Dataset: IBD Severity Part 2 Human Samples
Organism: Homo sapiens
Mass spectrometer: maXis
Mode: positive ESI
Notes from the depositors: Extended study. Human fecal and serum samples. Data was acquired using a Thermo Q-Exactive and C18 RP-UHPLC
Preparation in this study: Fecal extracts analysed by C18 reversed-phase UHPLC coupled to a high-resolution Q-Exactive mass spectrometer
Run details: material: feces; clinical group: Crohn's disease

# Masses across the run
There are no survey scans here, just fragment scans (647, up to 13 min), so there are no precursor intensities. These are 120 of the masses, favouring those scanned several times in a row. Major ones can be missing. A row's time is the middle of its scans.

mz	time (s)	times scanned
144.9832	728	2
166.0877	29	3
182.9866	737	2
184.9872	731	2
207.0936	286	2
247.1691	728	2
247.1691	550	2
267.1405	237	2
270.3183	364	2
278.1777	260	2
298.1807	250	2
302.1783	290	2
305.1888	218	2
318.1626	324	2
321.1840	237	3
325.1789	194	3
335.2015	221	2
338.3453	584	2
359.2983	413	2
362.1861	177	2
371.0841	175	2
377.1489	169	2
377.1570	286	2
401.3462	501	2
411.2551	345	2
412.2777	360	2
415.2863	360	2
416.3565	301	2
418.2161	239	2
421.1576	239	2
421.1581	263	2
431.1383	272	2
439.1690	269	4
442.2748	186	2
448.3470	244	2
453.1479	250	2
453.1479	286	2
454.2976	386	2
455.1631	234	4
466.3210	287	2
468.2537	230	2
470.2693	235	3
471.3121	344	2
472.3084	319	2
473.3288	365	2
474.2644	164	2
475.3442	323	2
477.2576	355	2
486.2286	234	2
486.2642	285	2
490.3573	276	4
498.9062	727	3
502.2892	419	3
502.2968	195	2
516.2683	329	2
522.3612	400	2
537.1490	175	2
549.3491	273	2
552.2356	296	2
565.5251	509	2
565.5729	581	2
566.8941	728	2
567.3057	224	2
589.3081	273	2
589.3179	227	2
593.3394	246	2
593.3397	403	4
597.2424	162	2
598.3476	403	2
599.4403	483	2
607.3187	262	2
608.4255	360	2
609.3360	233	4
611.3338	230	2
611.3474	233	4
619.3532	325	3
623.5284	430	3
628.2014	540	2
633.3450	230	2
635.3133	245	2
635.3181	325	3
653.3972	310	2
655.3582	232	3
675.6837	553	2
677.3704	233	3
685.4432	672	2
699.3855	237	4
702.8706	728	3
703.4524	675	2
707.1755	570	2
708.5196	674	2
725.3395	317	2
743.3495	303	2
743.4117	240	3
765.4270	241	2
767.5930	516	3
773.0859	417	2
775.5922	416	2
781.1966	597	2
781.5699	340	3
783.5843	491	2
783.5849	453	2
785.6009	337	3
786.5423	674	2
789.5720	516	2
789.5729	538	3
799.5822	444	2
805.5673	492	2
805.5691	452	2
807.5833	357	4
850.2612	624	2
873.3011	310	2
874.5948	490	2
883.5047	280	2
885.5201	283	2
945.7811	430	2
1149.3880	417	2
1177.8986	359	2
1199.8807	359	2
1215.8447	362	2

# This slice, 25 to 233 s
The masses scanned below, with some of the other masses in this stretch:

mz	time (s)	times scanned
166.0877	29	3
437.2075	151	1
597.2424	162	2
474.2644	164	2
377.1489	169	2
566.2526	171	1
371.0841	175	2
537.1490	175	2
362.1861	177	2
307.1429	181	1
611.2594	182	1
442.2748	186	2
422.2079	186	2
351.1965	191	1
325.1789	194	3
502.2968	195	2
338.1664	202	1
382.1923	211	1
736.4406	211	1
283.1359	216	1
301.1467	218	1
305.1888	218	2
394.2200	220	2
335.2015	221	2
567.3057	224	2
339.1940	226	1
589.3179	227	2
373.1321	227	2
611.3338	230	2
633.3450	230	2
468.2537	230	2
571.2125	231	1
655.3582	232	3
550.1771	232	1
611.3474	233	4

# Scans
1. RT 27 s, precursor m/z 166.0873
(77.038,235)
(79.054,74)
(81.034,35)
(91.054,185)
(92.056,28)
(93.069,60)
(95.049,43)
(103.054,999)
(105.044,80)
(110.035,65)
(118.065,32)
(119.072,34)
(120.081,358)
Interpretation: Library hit: Phenylalanine; C9H11NO2; [M+H]+; C(N)(Cc1ccccc1)C(=O)O. Isomers are not excluded. Belongs to Carboxylic acids and derivatives.
Peak assignments:
m/z 77.038 C6H5+ phenyl
m/z 79.054 C6H7+ from *c1ccccc1
m/z 91.054 C7H7+ benzyl/tropylium
m/z 93.069 C7H9+ from *Cc1ccccc1
m/z 103.054 C8H7+ (loss of CH5NO2)
m/z 118.065 C8H8N+ (loss of CH4O2)
m/z 120.081 C8H10N+ phenylalanine immonium

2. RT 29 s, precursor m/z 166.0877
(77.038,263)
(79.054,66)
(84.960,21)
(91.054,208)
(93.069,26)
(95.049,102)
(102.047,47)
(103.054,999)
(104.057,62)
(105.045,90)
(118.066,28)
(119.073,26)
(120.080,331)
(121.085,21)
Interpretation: Phenylalanine, C9H11NO2, [M+H]+, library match (level 2). SMILES NC(Cc1ccccc1)C(=O)O. (Carboxylic acids and derivatives).
Peak assignments:
m/z 77.038 C6H5+ phenyl
m/z 79.054 C6H7+ from *c1ccccc1
m/z 91.054 C7H7+ benzyl/tropylium
m/z 103.054 C8H7+ (loss of CH5NO2)
m/z 118.066 C8H8N+ (loss of CH4O2)
m/z 120.080 C8H10N+ phenylalanine immonium

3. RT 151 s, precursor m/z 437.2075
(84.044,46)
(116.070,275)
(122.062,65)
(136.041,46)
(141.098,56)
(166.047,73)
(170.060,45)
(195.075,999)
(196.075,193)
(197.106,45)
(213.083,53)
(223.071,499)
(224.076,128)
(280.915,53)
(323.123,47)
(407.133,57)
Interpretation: Ion formula probably C20H29N4O7+.

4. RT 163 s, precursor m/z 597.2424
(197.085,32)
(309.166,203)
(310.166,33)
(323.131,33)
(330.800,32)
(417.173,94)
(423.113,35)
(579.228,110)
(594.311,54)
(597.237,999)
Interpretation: Formula C28H30F2N8O5 ([M+H]+), rings plus double bonds: 17. No structure assigned.
Peak assignments:
m/z 417.173 C21H23F2N4O3+
m/z 579.228 C28H29F2N8O4+ (loss of H2O)
m/z 597.237 C28H31F2N8O5+ precursor

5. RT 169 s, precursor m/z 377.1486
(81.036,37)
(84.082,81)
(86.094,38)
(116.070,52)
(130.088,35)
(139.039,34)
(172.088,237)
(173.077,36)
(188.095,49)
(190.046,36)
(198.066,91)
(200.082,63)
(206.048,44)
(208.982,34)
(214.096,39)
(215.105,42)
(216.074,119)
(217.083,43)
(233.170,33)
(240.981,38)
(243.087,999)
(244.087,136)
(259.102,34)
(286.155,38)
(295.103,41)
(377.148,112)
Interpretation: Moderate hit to Riboflavin, Cc1cc2nc3c(=O)[nH]c(=O)nc-3n(CC(O)C(O)C(O)CO)c2cc1C; C17H20N4O6 as [M+H]+. The formula is firmer than the structure. Compound class: Organoheterocyclic compounds / Pteridines and derivatives.
Peak assignments:
m/z 172.088 C12H12O+•
m/z 198.066 C11H8N3O+
m/z 200.082 C11H10N3O+
m/z 214.096 C12H12N3O+
m/z 216.074 C8H12N2O5+•
m/z 243.087 C12H11N4O2+
m/z 244.087 C16H10N3+
m/z 377.148 C17H21N4O6+ precursor

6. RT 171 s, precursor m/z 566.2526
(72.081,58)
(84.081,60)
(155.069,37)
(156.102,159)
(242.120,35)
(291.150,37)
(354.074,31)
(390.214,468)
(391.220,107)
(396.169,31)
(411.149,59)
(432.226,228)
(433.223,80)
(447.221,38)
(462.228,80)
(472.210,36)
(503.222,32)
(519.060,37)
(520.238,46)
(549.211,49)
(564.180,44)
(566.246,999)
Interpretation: Losses from the precursor: C6H8O6 to 390.214. By mass alone: 156.102 C8H14NO2+, 84.081 C5H10N+, 72.081 C4H10N+.

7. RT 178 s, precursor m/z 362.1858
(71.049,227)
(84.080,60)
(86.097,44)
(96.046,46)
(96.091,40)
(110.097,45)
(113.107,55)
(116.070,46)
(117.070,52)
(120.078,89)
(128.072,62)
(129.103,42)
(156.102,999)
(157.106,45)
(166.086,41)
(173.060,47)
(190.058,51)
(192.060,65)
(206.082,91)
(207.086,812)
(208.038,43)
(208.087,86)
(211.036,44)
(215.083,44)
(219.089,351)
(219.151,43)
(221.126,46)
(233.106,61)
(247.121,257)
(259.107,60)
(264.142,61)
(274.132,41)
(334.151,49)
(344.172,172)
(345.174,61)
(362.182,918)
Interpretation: Ion C17H24N5O4+, likely [M+H]+ of C17H23N5O4; structure open. Confidence 0.81.
Peak assignments:
m/z 71.049 C4H7O+
m/z 84.080 C5H10N+
m/z 86.097 C5H12N+
m/z 110.097 C7H12N+
m/z 113.107 C6H13N2+
m/z 116.070 C5H10NO2+
m/z 117.070 C9H9+
m/z 156.102 C8H14NO2+
m/z 166.086 C9H12NO2+
m/z 173.060 C11H9O2+
m/z 206.082 C11H12NO3+
m/z 207.086 C9H11N4O2+
m/z 219.089 C12H13NO3+•
m/z 259.107 C14H15N2O3+
m/z 334.151 C15H20N5O4+ (loss of C2H4)
m/z 344.172 C17H22N5O3+ (loss of H2O)
m/z 362.182 C17H24N5O4+ precursor
Chance of each structure for C17H23N5O4 [M+H]+:
COc1cc2c(N)nc(NCCCNC(=O)C3CCCO3)nc2cc1O (45%)
COc1cc2nc(NCCCNC(=O)C3CCCO3)nc(N)c2cc1O (in silico) (4%)
not listed (51%)

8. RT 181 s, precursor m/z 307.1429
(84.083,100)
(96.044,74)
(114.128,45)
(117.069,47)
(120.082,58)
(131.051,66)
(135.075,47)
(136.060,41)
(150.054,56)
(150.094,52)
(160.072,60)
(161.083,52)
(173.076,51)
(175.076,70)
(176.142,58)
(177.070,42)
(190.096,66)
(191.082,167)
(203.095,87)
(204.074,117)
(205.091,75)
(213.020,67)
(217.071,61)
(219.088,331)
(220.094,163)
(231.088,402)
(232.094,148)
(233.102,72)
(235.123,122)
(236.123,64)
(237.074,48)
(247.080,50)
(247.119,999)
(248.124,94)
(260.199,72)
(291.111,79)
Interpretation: Ion C14H19N4O4+, likely [M+H]+ of C14H18N4O4; structure open. Confidence 0.77.
Peak assignments:
m/z 96.044 C5H6NO+
m/z 117.069 C9H9+
m/z 136.060 C4H10NO4+
m/z 150.054 C8H8NO2+
m/z 160.072 C5H10N3O3+
m/z 161.083 C8H9N4+
m/z 175.076 C11H11O2+
m/z 176.142 C12H18N+
m/z 190.096 C10H12N3O+
m/z 191.082 C10H11N2O2+
m/z 217.071 C10H9N4O2+ (loss of C4H10O2)
m/z 219.088 C10H11N4O2+ (loss of C4H8O2)
m/z 220.094 C10H12N4O2+•
m/z 231.088 C11H11N4O2+ (loss of C3H8O2)
m/z 232.094 C11H12N4O2+•
m/z 233.102 C11H13N4O2+ (loss of C3H6O2)
m/z 247.119 C12H15N4O2+ (loss of C2H4O2)

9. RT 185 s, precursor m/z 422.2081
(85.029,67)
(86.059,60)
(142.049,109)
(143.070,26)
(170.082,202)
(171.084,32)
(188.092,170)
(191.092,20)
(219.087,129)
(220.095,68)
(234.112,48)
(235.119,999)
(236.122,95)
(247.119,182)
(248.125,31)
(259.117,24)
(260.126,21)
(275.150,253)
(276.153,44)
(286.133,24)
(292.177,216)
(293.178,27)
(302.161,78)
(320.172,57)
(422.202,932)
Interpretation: [M+H]+ of C19H27N5O6; best candidate, uncertain: COc1cc2nc(N(C)CCCNC(=O)C(O)CCC(=O)O)nc(N)c2cc1OC. Confidence 0.52. Class: Fatty Acyls.
Peak assignments:
m/z 85.029 C4H5O2+
m/z 86.059 C4H8NO+
m/z 142.049 C6H8NO3+
m/z 219.087 C10H11N4O2+
m/z 234.112 C13H16NO3+
m/z 235.119 C11H15N4O2+
m/z 247.119 C12H15N4O2+
m/z 292.177 C14H22N5O2+
m/z 302.161 C15H20N5O2+
m/z 320.172 C15H22N5O3+
m/z 422.202 C19H28N5O6+ precursor
Chance of each structure for C19H27N5O6 [M+H]+:
COc1cc2nc(N(C)CCCNC(=O)C(O)CCC(=O)O)nc(N)c2cc1OC (52%)
not listed (48%)

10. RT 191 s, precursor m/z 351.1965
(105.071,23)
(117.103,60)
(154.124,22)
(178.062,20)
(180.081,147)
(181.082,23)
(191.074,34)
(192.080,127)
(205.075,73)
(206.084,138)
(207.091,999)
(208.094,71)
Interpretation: Ion C19H23N6O+, likely [M+H]+ of C19H22N6O; structure open. Confidence 0.78.
Peak assignments:
m/z 117.103 C5H13N2O+
m/z 180.081 C13H10N+
m/z 192.080 C14H10N+
m/z 205.075 C14H9N2+
m/z 206.084 C14H10N2+•
m/z 207.091 C14H11N2+
Chance of each structure for C19H22N6O [M+H]+:
CC(C)C(NCc1ccc(-c2ccccc2-c2nn[nH]n2)cc1)C(N)=O (in silico) (17%)
not listed (83%)

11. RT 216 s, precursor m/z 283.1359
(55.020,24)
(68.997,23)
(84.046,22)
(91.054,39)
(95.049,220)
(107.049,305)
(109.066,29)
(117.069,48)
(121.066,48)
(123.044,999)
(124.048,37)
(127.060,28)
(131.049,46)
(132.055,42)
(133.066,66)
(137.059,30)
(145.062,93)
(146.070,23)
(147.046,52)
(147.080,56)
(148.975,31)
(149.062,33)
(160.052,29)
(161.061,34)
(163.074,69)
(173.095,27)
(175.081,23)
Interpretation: [M+H]+ of C18H18O3; best candidate, uncertain: Oc1ccc(C2Oc3ccc(O)cc3C3CCCC32)cc1. Confidence 0.58.
Peak assignments:
m/z 95.049 C6H7O+
m/z 107.049 C7H7O+
m/z 117.069 C9H9+
m/z 123.044 C7H7O2+
m/z 131.049 C9H7O+
m/z 147.080 C10H11O+
Chance of each structure for C18H18O3 [M+H]+:
Oc1ccc(C2Oc3ccc(O)cc3C3CCCC32)cc1 (58%)
5,6,6a,7,8,12b-hexahydrobenzo[g]phenanthrene-2,3,10-triol, Oc1ccc2c(c1)CCC1CCc3cc(O)c(O)cc3C21 (7%)
Oc1cccc(C2Oc3ccc(O)cc3C3CCCC32)c1 (6%)
not listed (29%)

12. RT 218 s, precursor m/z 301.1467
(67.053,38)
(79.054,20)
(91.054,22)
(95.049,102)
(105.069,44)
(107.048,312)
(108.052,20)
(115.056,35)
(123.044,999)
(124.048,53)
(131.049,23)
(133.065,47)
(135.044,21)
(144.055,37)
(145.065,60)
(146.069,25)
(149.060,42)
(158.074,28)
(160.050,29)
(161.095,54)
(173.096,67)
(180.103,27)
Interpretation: Ion C18H21O4+, likely [M+H]+ of C18H20O4; structure open. Confidence 0.71.
Peak assignments:
m/z 95.049 C6H7O+
m/z 105.069 C8H9+
m/z 107.048 C7H7O+
m/z 123.044 C7H7O2+
m/z 133.065 C9H9O+
m/z 145.065 C10H9O+
m/z 149.060 C9H9O2+
m/z 161.095 C11H13O+
m/z 173.096 C12H13O+
Chance of each structure:
Oc1cccc(CC2COCC2Cc2cc(O)ccc2O)c1 as [M+H]+ (in silico) (15%)
6-Hydroxyenterodiol, OCC(Cc1cccc(O)c1)C(CO)Cc1cc(O)ccc1O as [M+H-H2O]+ (4%)
not listed (81%)

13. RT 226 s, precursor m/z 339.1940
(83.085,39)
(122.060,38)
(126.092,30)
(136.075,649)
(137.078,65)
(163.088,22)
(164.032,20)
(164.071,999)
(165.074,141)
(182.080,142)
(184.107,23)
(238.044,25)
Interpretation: Ranked ion formulas (unconfirmed): C17H27N2O5+ 0.38.

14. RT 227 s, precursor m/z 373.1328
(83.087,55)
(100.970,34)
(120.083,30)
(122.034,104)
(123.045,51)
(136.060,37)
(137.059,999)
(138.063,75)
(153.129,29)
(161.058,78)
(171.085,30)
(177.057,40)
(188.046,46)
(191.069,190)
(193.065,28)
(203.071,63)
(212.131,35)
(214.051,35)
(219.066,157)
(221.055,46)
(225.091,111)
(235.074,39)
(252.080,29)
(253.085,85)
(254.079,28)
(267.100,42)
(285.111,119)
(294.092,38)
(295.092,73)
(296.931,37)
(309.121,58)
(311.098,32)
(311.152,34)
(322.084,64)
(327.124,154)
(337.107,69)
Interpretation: Ion C20H21O7+, likely [M+H]+ of C20H20O7; structure open. Confidence 0.92.
Peak assignments:
m/z 123.045 C7H7O2+
m/z 137.059 C8H9O2+
m/z 203.071 C12H11O3+
m/z 219.066 C12H11O4+
m/z 225.091 C15H13O2+
m/z 253.085 C16H13O3+
m/z 285.111 C17H17O4+ (loss of C3H4O3)
m/z 337.107 C20H17O5+ (loss of 2 H2O)

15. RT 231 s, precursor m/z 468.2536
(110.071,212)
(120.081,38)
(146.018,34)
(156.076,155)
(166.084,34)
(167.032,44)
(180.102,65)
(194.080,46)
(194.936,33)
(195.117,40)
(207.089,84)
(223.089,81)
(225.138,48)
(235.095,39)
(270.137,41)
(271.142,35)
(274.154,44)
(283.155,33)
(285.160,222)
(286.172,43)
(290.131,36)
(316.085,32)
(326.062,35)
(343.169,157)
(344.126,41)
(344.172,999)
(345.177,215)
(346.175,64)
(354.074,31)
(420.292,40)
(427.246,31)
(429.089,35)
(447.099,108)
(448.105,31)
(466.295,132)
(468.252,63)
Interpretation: Composition C26H34N3O5+; not identified further. May be an in-source fragment. Confidence 0.96.
Peak assignments:
m/z 110.071 C5H8N3+
m/z 156.076 C6H10N3O2+
m/z 180.102 C10H14NO2+
m/z 194.080 C10H12NO3+
m/z 195.117 C15H15+
m/z 225.138 C15H17N2+
m/z 274.154 C15H20N3O2+
m/z 285.160 C17H21N2O2+
m/z 343.169 C24H23O2+
m/z 344.172 C19H24N2O4+•
m/z 468.252 C26H34N3O5+ precursor

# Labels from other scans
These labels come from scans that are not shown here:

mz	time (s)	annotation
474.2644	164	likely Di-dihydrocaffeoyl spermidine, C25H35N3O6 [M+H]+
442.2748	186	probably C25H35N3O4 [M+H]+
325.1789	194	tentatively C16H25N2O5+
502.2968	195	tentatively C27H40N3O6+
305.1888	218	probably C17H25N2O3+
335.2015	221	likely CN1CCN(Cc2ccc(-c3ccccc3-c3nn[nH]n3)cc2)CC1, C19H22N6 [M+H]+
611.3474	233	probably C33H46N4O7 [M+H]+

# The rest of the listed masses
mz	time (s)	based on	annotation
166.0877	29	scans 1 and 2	putatively Phenylalanine, C9H11NO2 [M+H]+
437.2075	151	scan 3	tentatively C20H29N4O7+
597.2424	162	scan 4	probably C28H30F2N8O5 [M+H]+
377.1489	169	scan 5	tentatively Riboflavin or an isomer, C17H20N4O6 [M+H]+
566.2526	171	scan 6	unknown
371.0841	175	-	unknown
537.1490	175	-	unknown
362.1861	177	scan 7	probably C17H23N5O4 [M+H]+
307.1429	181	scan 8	probably C14H18N4O4 [M+H]+
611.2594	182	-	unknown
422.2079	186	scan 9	tentatively COc1cc2nc(N(C)CCCNC(=O)C(O)CCC(=O)O)nc(N)c2cc1OC, C19H27N5O6 [M+H]+
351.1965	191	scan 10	probably C19H22N6O [M+H]+
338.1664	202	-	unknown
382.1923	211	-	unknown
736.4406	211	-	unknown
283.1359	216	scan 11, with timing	tentatively Oc1ccc(C2Oc3ccc(O)cc3C3CCCC32)cc1, C18H18O3 [M+H]+, though it may just be [M+H-H2O]+ of the molecule that gives 301.1467 (C18H20O4)
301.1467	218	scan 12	probably C18H20O4 [M+H]+
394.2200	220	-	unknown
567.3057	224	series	likely a PEG-type polymer or detergent, one of a series with steps of C2H4O
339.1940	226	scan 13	unknown
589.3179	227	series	likely a PEG-type polymer or detergent, one of a series with steps of C2H4O
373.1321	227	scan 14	probably C20H20O7 [M+H]+
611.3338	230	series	likely a PEG-type polymer or detergent, one of a series with steps of C2H4O
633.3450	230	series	likely a PEG-type polymer or detergent, one of a series with steps of C2H4O
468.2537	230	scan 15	probably C26H34N3O5+
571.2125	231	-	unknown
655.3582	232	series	likely a PEG-type polymer or detergent, one of a series with steps of C2H4O
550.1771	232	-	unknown